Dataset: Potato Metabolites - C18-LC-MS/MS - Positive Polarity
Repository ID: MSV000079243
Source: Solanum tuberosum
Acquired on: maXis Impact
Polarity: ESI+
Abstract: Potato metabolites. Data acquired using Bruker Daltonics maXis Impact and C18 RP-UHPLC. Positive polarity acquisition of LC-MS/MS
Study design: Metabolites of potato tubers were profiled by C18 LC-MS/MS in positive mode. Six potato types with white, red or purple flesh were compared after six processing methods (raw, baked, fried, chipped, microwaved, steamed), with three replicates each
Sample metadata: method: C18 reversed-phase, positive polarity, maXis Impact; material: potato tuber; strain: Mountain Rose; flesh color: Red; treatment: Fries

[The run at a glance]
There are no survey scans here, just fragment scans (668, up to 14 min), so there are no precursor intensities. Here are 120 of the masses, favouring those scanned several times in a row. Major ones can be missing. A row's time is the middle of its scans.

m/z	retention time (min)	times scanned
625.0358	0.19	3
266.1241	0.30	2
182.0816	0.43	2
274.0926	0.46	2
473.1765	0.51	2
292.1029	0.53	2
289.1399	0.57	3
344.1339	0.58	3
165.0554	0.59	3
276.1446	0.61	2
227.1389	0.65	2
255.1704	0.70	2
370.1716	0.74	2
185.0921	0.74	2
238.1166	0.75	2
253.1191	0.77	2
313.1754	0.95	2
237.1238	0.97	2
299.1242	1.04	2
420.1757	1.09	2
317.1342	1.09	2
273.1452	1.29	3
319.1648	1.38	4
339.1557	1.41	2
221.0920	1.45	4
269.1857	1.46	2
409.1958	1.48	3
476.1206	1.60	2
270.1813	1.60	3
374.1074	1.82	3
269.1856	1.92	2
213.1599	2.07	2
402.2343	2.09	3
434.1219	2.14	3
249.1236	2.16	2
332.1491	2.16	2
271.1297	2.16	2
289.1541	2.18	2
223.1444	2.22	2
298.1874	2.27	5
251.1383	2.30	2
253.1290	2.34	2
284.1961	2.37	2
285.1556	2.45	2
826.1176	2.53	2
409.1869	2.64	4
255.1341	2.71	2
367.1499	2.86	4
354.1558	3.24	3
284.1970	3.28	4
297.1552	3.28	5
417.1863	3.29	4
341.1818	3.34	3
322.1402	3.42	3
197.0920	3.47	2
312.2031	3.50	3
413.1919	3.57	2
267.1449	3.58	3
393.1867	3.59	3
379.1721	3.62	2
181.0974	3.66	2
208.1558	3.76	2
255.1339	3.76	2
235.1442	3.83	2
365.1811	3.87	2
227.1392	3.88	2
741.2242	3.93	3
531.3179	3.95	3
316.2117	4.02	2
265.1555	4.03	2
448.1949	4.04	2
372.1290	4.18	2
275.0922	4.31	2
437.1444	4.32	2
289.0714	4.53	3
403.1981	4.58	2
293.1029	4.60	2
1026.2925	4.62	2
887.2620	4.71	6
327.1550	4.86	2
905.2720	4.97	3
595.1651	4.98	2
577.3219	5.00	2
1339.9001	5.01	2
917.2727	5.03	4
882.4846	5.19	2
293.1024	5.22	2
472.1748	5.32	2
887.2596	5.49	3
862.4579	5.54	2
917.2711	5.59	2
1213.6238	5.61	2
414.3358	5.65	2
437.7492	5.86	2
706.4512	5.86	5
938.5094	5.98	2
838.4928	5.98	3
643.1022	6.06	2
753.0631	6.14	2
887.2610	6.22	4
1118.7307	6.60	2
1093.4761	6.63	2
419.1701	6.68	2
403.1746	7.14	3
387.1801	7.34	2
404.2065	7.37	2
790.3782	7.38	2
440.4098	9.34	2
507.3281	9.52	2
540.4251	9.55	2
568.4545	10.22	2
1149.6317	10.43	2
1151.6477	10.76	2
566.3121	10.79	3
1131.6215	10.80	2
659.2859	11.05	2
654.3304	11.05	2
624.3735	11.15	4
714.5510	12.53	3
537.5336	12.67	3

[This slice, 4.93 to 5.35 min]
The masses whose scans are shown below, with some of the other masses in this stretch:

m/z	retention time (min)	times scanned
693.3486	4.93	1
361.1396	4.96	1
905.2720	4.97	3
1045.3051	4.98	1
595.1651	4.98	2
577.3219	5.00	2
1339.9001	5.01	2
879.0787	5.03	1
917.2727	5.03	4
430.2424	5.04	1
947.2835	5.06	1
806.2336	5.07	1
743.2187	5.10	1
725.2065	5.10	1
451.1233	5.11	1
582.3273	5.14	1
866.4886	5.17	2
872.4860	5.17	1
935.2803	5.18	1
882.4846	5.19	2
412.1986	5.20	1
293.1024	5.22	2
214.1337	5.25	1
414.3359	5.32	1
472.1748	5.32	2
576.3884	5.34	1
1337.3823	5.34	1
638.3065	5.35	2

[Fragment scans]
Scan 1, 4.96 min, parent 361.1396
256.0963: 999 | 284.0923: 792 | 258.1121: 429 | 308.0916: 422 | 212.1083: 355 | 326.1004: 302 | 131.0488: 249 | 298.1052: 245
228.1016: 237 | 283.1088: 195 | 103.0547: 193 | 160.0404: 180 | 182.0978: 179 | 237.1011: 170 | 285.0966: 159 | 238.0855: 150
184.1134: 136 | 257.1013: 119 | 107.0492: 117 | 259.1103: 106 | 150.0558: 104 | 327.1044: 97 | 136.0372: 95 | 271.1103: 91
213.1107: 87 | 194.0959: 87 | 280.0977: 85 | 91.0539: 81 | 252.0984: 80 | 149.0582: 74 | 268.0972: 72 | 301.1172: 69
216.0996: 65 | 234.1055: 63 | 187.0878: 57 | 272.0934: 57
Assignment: C18H21N2O6+; most likely C18H20N2O6 as [M+H]+. No structure assigned. A better scan would help confirm this.
Peaks: 326.1004 C18H16NO5+ loss of H2O + NH3 | 308.0916 C18H14NO4+ loss of 2 H2O + NH3 | 301.1172 C16H17N2O4+ loss of C2H4O2 | 298.1052 C17H16NO4+ loss of CH5NO2 | 284.0923 C16H14NO4+ loss of C2H7NO2 | 283.1088 C16H15N2O3+ loss of C2H6O3 | 280.0977 C17H14NO3+ | 272.0934 C15H14NO4+ loss of C3H7NO2 | 268.0972 C16H14NO3+ loss of C2H7NO3 | 258.1121 C15H16NO3+ | 256.0963 C15H14NO3+ | 238.0855 C15H12NO2+ | 237.1011 C15H13N2O+ | 228.1016 C14H14NO2+ | 212.1083 C14H14NO+ | 194.0959 C14H12N+ | 187.0878 C11H11N2O+ | 160.0404 C9H6NO2+ | 150.0558 C8H8NO2+ | 131.0488 C9H7O+ | 107.0492 C7H7O+ | 103.0547 C8H7+ | 91.0539 C7H7+

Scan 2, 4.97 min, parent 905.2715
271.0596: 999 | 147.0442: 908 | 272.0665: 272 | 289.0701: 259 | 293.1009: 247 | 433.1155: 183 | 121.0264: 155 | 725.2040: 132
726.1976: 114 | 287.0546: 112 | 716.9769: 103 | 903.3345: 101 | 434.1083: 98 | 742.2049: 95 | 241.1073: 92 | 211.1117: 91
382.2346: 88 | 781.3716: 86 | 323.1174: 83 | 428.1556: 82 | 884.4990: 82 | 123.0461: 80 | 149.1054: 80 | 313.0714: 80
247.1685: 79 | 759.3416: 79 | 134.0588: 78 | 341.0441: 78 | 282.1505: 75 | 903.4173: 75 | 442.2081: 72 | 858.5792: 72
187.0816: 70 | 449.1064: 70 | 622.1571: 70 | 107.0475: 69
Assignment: Ion formula probably C42H49O22+.
Candidates for C42H48O22 [M+H]+, with the chance of each: CC1OC(OCC2OC(OC3=Cc4c(cc(O)cc4OC4OC(CO)C(O)C(O)C4O)OC3c3ccc(O)c(O)c3)C(O)C(O)C2O)C(O)C(O)C1OC(=O)C=Cc1ccc(O)cc1: 0.12 | CC1OC(OCC2OC(OC3=Cc4c(cc(O)cc4OC4OC(COC(=O)C=Cc5ccc(O)cc5)C(O)C(O)C4O)OC3c3ccc(O)c(O)c3)C(O)C(O)C2O)C(O)C(O)C1O: 0.08 | COc1cc(CCC(=O)OCC2OC(Oc3cc4oc(-c5ccc(O)cc5)cc(=O)c4c(O)c3C3OC(CO)C(O)C(O)C3OC3OCC(O)C(O)C3O)C(O)C(O)C2O)ccc1O: 0.05 | O=C(C=Cc1ccc(O)cc1)OCC1OC(OC2=Cc3c(cc(O)cc3OC3OC(CO)C(O)C(O)C3O)OC2c2ccc(O)cc2)C(OC2OC(CO)C(O)C(O)C2O)C(O)C1O: 0.04 | something else: 0.71
Peaks: 725.2040 C36H37O16+ | 449.1064 C21H21O11+ | 313.0714 C17H13O6+ | 293.1009 C15H17O6+ | 289.0701 C15H13O6+ | 287.0546 C15H11O6+ | 272.0665 C15H12O5+• | 271.0596 C15H11O5+ | 247.1685 C16H23O2+ | 241.1073 C12H17O5+ | 211.1117 C15H15O+ | 147.0442 C9H7O2+

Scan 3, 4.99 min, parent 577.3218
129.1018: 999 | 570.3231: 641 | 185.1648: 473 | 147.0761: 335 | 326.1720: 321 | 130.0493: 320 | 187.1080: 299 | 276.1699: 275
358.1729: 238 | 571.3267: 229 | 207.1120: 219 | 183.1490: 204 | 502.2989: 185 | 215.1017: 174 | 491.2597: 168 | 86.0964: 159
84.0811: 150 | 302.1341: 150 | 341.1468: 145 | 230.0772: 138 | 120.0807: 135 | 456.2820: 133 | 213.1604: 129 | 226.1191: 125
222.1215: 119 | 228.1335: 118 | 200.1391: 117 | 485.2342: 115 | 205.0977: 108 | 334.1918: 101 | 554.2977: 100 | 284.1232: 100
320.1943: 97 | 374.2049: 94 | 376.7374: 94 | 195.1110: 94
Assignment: Fragments with one fitting formula: 130.0493 C5H8NO3+, 120.0807 C8H10N+, 86.0964 C5H12N+, 84.0811 C5H10N+. No formula scored well. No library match.

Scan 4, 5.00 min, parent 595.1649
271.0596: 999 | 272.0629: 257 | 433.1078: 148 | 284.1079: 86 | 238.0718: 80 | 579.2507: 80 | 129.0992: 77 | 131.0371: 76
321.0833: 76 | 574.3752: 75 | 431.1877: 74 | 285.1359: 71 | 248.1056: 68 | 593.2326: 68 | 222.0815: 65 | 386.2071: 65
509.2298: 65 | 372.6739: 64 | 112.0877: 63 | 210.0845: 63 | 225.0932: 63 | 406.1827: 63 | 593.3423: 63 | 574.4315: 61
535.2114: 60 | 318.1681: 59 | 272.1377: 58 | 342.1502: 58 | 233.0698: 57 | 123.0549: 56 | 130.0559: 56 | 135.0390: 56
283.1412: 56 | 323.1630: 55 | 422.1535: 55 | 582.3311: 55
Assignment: Ion formula C27H31O15+; adduct and structure open. Likely class: Flavonoids.
Peaks: 323.1630 C21H23O3+ | 321.0833 C12H17O10+ | 271.0596 C15H11O5+

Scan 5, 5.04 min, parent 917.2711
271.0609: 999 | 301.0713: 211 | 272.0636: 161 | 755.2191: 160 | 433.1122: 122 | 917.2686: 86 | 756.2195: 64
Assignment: C43H49O22+; most likely C43H49O22 as [M]+. No structure assigned. Likely class: Flavonoids.
Candidates for C43H49O22 [M]+, with the chance of each: Pelargonidin 3-(4'''-feruloylrutinoside)-5-glucoside, COc1cc(C=CC(=O)OC2C(C)OC(OCC3OC(Oc4cc5c(OC6OC(CO)C(O)C(O)C6O)cc(O)cc5[o+]c4-c4ccc(O)cc4)C(O)C(O)C3O)C(O)C2O)ccc1O: 0.27 | something else: 0.73
Peaks: 917.2686 C43H49O22+ (precursor) | 755.2191 C37H39O17+ | 433.1122 C21H21O10+ | 301.0713 C16H13O6+ | 271.0609 C15H11O5+

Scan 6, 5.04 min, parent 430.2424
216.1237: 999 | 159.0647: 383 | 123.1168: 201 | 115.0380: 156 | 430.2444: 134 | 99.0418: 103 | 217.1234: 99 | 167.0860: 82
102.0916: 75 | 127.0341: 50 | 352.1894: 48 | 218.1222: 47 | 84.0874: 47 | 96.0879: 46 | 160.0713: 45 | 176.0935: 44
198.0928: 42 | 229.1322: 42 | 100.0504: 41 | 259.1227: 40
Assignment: Likely COC(=O)CCC(=O)OCCN1C(C)(C)CC(OC(=O)CCC(=O)OC)CC1(C)C (C21H35NO8, [M+H]+).
Candidates for C21H35NO8 [M+H]+, with the chance of each: COC(=O)CCC(=O)OCCN1C(C)(C)CC(OC(=O)CCC(=O)OC)CC1(C)C: 0.75 | something else: 0.25
Peaks: 430.2444 C21H36NO8+ (precursor) | 217.1234 C14H17O2+ | 216.1237 C10H18NO4+ | 167.0860 C13H11+ | 159.0647 C7H11O4+ (*CCOC(=O)CCC(=O)OC) | 123.1168 C9H15+ | 115.0380 C5H7O3+ (*C(=O)CCC(=O)OC) | 102.0916 C5H12NO+

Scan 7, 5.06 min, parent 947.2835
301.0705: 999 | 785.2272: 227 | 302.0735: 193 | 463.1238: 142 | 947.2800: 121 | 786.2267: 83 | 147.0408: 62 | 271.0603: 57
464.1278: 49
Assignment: Tentatively COc1cc(C=CC(=O)OC2C(C)OC(OCC3OC(Oc4cc5c(OC6OC(CO)C(O)C(O)C6O)cc(O)cc5[o+]c4-c4ccc(O)c(OC)c4)C(O)C(O)C3O)C(O)C2O)ccc1O or a related isomer (C44H51O23, [M]+). Likely class: Flavonoids.
Candidates for C44H51O23 [M]+, with the chance of each: COc1cc(C=CC(=O)OC2C(C)OC(OCC3OC(Oc4cc5c(OC6OC(CO)C(O)C(O)C6O)cc(O)cc5[o+]c4-c4ccc(O)c(OC)c4)C(O)C(O)C3O)C(O)C2O)ccc1O: 0.16 | something else: 0.84
Peaks: 947.2800 C44H51O23+ (precursor) | 785.2272 C38H41O18+ | 463.1238 C22H23O11+ | 301.0705 C16H13O6+ | 271.0603 C15H11O5+

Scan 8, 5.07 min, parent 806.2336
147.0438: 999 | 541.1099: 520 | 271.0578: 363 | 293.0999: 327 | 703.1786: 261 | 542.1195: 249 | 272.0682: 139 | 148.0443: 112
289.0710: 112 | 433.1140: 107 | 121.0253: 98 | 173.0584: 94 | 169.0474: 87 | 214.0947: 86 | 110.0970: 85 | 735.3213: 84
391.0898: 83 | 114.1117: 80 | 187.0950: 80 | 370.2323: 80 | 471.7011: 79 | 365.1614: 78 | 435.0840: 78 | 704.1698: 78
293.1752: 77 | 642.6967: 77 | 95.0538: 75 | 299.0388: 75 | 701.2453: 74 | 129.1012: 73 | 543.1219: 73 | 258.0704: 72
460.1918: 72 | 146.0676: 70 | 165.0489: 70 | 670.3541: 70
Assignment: Fragments with one fitting formula: 110.0970 C7H12N+. No formula scored well. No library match.

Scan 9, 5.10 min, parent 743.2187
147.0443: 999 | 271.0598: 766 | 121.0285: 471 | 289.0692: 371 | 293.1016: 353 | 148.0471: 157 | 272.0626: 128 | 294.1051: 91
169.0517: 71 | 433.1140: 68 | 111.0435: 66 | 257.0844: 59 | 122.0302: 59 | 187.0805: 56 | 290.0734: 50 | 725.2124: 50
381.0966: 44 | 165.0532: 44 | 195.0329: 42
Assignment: C36H39O17+; most likely C36H38O17 as [M+H]+. No structure assigned.
Peaks: 725.2124 C36H37O16+ loss of H2O | 433.1140 C21H21O10+ | 381.0966 C21H17O7+ | 293.1016 C15H17O6+ | 289.0692 C15H13O6+ | 271.0598 C15H11O5+ | 165.0532 C9H9O3+ | 147.0443 C9H7O2+ | 121.0285 C7H5O2+ | 111.0435 C6H7O2+

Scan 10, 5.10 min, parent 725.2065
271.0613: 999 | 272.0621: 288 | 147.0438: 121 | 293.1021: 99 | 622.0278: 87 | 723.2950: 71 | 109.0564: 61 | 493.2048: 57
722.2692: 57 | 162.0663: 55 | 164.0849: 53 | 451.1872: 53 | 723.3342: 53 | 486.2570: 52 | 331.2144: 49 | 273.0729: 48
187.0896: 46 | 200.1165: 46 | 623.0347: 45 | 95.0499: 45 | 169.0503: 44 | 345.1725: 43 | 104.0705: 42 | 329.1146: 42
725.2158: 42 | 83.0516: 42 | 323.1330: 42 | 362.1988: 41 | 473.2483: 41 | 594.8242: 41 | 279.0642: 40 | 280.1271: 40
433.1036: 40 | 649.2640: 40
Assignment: Comes out with scan 9, and together they fit one molecule, C36H38O17, as [M+H]+ there and [M+H-H2O]+ here. The ion is then C36H37O16+.
Candidates for C36H37O16 [M]+, with the chance of each: Pelargonidin 3-(4'''-p-coumarylrutinoside), CC1OC(OCC2OC(Oc3cc4c(O)cc(O)cc4[o+]c3-c3ccc(O)cc3)C(O)C(O)C2O)C(O)C(O)C1OC(=O)C=Cc1ccc(O)cc1: 0.15 | something else: 0.85
Peaks: 451.1872 C30H27O4+ | 329.1146 C22H17O3+ | 323.1330 C13H23O9+ | 293.1021 C15H17O6+ | 279.0642 C17H11O4+ | 271.0613 C15H11O5+ | 169.0503 C8H9O4+ | 147.0438 C9H7O2+ | 95.0499 C6H7O+

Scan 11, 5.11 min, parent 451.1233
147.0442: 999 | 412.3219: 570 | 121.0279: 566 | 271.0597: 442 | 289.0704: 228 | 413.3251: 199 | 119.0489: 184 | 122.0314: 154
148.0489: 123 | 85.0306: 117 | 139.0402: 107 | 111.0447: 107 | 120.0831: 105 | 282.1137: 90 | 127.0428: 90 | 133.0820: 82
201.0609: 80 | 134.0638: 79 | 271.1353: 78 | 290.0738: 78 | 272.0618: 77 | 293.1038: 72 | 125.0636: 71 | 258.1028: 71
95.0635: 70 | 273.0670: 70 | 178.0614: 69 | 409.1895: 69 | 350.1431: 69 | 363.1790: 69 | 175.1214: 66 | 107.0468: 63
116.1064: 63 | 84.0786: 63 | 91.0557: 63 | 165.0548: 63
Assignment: Losses from the precursor: C6H10O5 to 289.0704, C6H12O6 to 271.0597. Fragments with one fitting formula: 111.0447 C6H7O2+. No formula scored well. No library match.

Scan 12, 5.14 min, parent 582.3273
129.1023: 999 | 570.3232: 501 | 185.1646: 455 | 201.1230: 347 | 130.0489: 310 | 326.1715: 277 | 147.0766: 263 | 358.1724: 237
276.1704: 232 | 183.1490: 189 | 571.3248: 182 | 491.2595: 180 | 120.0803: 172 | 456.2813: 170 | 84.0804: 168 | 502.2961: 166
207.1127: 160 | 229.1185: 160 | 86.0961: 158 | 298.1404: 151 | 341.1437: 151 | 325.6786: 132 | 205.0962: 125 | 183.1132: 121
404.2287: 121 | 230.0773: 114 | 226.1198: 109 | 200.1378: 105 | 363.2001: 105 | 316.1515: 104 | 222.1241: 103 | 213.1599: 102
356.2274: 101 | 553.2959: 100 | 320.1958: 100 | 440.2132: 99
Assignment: Fragments with one fitting formula: 120.0803 C8H10N+, 86.0961 C5H12N+, 84.0804 C5H10N+. No formula scored well. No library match.

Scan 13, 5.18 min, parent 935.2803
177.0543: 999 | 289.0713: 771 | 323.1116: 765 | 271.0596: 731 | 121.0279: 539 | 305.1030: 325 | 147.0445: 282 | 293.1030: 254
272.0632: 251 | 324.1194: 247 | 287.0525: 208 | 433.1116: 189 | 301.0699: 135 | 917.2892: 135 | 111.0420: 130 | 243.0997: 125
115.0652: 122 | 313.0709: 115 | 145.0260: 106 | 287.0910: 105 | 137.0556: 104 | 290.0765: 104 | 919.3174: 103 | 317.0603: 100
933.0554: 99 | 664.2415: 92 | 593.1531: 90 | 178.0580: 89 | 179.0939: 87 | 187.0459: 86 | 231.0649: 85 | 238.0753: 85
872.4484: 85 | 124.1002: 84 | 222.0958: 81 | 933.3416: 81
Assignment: C43H51O23+; most likely C43H50O23 as [M+H]+. No structure assigned.
Candidates for C43H50O23 [M+H]+, with the chance of each: COc1cc(C=CC(=O)OC2C(C)OC(OCC3OC(OC4=C(c5ccc(O)c(O)c5)OC5=CC(O)C=C(OC6OC(CO)C(O)C(O)C6O)C5=C4)C(O)C(O)C3O)C(O)C2O)ccc1O (in silico): 0.16 | something else: 0.84
Peaks: 433.1116 C21H21O10+ | 324.1194 C16H20O7+• | 323.1116 C16H19O7+ | 313.0709 C17H13O6+ | 305.1030 C16H17O6+ | 301.0699 C16H13O6+ | 293.1030 C15H17O6+ | 289.0713 C15H13O6+ | 287.0910 C16H15O5+ | 287.0525 C15H11O6+ | 271.0596 C15H11O5+ | 243.0997 C15H15O3+ | 231.0649 C13H11O4+ | 187.0459 C4H11O8+ | 177.0543 C10H9O3+ | 147.0445 C9H7O2+ | 121.0279 C7H5O2+

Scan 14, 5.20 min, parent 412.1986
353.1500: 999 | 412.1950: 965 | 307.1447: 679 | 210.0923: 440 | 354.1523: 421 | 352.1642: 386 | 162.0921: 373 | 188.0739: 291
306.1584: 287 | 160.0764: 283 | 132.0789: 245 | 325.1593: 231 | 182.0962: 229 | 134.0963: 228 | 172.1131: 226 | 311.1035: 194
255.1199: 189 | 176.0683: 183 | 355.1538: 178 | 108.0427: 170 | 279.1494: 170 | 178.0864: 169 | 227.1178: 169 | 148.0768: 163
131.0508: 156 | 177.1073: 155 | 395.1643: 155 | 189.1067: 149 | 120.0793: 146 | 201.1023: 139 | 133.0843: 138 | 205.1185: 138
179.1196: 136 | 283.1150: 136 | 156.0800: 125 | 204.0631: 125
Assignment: C21H26N5O4+; most likely C21H25N5O4 as [M+H]+. No structure assigned.
Peaks: 412.1950 C21H26N5O4+ (precursor) | 353.1500 C20H21N2O4+ loss of CH5N3 | 352.1642 C20H22N3O3+ loss of CH4N2O | 311.1035 C17H15N2O4+ | 307.1447 C19H19N2O2+ | 306.1584 C19H20N3O+ | 279.1494 C18H19N2O+ | 255.1199 C11H17N3O4+• | 227.1178 C14H15N2O+ | 210.0923 C14H12NO+ | 205.1185 C8H17N2O4+ | 204.0631 C9H8N4O2+• | 201.1023 C12H13N2O+ | 182.0962 C13H12N+ | 178.0864 C10H12NO2+ | 176.0683 C8H8N4O+• | 172.1131 C12H14N+ | 162.0921 C10H12NO+ | 160.0764 C10H10NO+ | 156.0800 C11H10N+ | 148.0768 C9H10NO+ | 134.0963 C9H12N+

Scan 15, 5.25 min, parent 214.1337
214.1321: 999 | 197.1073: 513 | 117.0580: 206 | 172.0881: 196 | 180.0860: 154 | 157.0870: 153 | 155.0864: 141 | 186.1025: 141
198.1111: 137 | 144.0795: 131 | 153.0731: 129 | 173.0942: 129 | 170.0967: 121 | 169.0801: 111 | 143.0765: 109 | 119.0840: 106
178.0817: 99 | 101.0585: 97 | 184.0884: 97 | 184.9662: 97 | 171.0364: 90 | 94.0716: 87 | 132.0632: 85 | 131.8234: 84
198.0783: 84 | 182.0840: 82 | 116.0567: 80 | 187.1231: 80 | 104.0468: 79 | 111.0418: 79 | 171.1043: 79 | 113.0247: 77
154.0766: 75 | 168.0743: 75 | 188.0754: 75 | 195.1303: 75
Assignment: C13H16N3+; most likely C13H15N3 as [M+H]+. No structure assigned.

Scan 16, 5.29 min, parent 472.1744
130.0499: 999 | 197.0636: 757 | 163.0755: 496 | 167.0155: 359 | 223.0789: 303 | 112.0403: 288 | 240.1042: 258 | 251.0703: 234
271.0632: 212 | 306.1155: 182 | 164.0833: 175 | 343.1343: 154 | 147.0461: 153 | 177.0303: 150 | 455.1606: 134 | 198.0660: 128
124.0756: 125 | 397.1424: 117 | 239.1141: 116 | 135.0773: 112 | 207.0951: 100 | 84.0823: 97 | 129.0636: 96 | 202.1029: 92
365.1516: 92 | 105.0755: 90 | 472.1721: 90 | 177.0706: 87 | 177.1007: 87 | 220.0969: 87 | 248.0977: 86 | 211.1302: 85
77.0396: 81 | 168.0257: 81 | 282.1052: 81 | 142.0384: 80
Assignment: C20H30N3O8S+; most likely C20H29N3O8S as [M+H]+. No structure assigned.
Candidates for C20H29N3O8S [M+H]+, with the chance of each: CC(C)(C)c1cc(O)c(SCC(NC(=O)CCC(N)C(=O)O)C(=O)NCC(=O)O)cc1O: 0.11 | something else: 0.89
Peaks: 472.1721 C20H30N3O8S+ (precursor) | 397.1424 C18H25N2O6S+ loss of C2H5NO2 | 365.1516 C18H25N2O4S+ | 306.1155 C16H20NO3S+ | 271.0632 C12H15O5S+ | 240.1042 C12H18NO2S+ | 223.0789 C12H15O2S+ | 220.0969 C12H14NO3+ | 211.1302 C7H19N2O5+ | 207.0951 C11H15N2S+ | 197.0636 C10H13O2S+ | 177.1007 C10H13N2O+ | 177.0706 C14H9+ | 177.0303 C8H5N2O3+ | 167.0155 C8H7O2S+ | 164.0833 C10H12O2+• | 163.0755 C10H11O2+ | 135.0773 C4H11N2O3+ | 130.0499 C5H8NO3+ | 124.0756 C7H10NO+ | 112.0403 C5H6NO2+ | 77.0396 C6H5+

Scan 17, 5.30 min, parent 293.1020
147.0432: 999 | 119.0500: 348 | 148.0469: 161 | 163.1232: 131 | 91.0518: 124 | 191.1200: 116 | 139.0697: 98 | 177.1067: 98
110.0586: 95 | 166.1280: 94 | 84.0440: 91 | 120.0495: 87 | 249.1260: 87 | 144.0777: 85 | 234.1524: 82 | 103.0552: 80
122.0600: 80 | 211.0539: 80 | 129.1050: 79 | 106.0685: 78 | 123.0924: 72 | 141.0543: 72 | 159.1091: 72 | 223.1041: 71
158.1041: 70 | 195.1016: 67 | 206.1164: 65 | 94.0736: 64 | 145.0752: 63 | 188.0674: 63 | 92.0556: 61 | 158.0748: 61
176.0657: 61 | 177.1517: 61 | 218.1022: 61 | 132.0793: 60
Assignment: C15H17O6+; most likely C15H16O6 as [M+H]+. No structure assigned.
Peaks: 195.1016 C11H15O3+ loss of C4H2O3 | 147.0432 C9H7O2+ | 141.0543 C7H9O3+ | 119.0500 C8H7O+ | 103.0552 C8H7+

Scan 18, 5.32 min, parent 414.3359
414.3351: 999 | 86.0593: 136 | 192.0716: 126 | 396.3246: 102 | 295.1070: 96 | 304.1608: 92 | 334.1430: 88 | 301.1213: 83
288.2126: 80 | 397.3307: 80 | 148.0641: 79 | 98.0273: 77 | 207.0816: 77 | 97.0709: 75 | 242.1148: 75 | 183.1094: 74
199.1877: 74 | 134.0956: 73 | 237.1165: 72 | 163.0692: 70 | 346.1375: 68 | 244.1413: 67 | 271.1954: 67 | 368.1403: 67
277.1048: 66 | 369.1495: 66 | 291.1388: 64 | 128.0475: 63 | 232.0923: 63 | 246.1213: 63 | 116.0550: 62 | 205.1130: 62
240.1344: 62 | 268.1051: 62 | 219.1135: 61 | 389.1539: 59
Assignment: Ion formula probably C27H44NO2+.

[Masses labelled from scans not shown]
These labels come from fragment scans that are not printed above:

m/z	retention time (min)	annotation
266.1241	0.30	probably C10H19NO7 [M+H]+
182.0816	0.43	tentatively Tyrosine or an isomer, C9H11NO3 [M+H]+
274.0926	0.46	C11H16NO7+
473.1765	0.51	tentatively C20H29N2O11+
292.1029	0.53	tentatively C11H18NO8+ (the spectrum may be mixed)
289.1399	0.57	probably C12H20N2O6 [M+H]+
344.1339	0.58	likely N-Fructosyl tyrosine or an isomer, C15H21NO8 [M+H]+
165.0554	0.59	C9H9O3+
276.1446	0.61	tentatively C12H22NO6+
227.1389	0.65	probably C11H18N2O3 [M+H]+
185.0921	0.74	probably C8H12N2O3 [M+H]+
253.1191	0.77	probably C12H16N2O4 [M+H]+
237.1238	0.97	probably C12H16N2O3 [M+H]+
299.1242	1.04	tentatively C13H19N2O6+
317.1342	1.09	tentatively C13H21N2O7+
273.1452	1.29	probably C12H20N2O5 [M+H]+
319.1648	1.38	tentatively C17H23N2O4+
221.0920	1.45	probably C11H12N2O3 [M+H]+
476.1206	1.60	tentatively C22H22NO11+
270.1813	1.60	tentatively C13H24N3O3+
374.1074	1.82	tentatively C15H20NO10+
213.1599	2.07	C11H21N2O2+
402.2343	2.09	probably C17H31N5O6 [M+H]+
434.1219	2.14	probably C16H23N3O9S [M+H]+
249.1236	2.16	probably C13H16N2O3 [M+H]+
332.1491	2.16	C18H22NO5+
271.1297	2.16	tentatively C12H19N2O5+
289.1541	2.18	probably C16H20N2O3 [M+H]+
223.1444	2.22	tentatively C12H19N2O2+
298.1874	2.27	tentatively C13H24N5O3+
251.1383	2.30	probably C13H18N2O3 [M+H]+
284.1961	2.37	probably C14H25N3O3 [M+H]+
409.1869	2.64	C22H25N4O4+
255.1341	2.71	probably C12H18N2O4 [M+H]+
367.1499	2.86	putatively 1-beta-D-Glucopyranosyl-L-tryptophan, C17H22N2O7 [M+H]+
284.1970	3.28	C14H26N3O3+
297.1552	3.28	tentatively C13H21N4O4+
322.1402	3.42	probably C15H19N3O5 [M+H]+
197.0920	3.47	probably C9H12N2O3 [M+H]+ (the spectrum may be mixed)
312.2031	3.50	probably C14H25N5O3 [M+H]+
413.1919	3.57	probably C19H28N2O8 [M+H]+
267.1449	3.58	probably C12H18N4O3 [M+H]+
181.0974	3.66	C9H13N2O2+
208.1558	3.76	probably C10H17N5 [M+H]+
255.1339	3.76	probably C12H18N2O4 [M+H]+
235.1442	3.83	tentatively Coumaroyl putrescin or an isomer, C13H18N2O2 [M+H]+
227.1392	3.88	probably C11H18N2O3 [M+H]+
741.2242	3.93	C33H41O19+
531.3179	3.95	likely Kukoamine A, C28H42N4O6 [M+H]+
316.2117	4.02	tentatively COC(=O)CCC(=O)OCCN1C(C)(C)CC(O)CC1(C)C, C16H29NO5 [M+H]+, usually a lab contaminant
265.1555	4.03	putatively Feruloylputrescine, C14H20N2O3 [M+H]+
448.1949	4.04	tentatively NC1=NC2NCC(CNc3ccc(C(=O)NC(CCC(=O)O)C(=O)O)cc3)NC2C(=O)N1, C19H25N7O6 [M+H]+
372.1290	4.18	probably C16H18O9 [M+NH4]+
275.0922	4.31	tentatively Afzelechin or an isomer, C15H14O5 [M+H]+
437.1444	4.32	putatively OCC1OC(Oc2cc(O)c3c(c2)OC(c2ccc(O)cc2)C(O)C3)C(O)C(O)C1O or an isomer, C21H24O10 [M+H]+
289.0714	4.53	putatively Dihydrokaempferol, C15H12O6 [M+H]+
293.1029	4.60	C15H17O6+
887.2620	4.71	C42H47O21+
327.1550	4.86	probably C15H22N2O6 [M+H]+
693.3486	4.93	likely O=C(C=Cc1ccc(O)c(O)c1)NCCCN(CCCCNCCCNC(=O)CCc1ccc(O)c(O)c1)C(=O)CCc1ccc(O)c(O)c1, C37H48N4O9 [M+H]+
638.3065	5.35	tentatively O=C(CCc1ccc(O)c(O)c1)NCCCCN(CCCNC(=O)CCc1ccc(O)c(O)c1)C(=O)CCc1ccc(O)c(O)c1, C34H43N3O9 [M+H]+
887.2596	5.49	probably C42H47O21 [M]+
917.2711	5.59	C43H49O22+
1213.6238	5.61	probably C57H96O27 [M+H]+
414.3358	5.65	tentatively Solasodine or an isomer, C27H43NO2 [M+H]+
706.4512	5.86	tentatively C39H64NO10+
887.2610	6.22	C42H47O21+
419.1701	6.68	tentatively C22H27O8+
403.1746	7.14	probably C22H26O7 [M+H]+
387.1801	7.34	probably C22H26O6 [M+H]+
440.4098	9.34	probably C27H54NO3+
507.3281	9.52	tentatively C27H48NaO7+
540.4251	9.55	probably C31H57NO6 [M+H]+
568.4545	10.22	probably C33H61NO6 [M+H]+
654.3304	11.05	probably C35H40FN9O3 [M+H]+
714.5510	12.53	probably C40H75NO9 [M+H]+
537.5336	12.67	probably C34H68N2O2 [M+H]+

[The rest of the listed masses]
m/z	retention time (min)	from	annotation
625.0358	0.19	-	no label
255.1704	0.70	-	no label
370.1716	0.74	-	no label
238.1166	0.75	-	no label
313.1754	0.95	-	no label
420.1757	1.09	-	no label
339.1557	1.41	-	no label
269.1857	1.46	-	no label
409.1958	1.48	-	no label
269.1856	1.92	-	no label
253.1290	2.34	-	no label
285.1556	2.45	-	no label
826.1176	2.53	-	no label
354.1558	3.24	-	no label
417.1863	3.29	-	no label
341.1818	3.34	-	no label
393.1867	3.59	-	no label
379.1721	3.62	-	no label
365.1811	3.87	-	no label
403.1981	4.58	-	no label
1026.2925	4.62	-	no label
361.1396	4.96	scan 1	probably C18H20N2O6 [M+H]+
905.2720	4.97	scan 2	tentatively C42H49O22+
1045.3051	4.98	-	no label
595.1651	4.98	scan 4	C27H31O15+
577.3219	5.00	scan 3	no label
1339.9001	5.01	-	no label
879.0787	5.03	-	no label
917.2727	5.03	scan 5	probably C43H49O22 [M]+
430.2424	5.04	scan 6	likely COC(=O)CCC(=O)OCCN1C(C)(C)CC(OC(=O)CCC(=O)OC)CC1(C)C, C21H35NO8 [M+H]+, usually a lab contaminant
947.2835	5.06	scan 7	tentatively COc1cc(C=CC(=O)OC2C(C)OC(OCC3OC(Oc4cc5c(OC6OC(CO)C(O)C(O)C6O)cc(O)cc5[o+]c4-c4ccc(O)c(OC)c4)C(O)C(O)C3O)C(O)C2O)ccc1O or an isomer, C44H51O23 [M]+
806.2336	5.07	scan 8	no label
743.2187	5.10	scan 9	probably C36H38O17 [M+H]+
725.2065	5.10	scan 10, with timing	probably [M+H-H2O]+ of the molecule that gives 743.2187 (C36H38O17)
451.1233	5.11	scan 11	no label
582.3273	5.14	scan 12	no label
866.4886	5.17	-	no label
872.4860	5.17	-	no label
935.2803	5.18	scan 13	probably C43H50O23 [M+H]+
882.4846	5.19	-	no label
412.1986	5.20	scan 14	probably C21H25N5O4 [M+H]+
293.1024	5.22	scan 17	probably C15H16O6 [M+H]+
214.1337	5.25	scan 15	probably C13H15N3 [M+H]+
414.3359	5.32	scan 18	tentatively C27H44NO2+
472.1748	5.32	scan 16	probably C20H29N3O8S [M+H]+
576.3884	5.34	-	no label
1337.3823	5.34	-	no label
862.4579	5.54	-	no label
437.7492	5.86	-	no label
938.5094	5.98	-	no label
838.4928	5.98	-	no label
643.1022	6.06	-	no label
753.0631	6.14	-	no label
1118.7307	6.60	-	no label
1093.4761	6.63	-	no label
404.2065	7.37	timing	probably [M+NH4]+ of the molecule that gives 387.1801 (C22H26O6)
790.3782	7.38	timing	probably [2M+NH4]+ of the molecule that gives 387.1801 (C22H26O6)
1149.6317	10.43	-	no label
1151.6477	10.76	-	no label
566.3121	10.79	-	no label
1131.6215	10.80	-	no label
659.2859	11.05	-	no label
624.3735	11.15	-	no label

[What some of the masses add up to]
- At 5.10 min, 2 masses probably come from one molecule, C36H38O17: 743.2187 [M+H]+ and 725.2065 [M+H-H2O]+.
- At 7.34 min, 3 masses probably come from one molecule, C22H26O6: 387.1801 [M+H]+, 404.2065 [M+NH4]+ and 790.3782 [2M+NH4]+.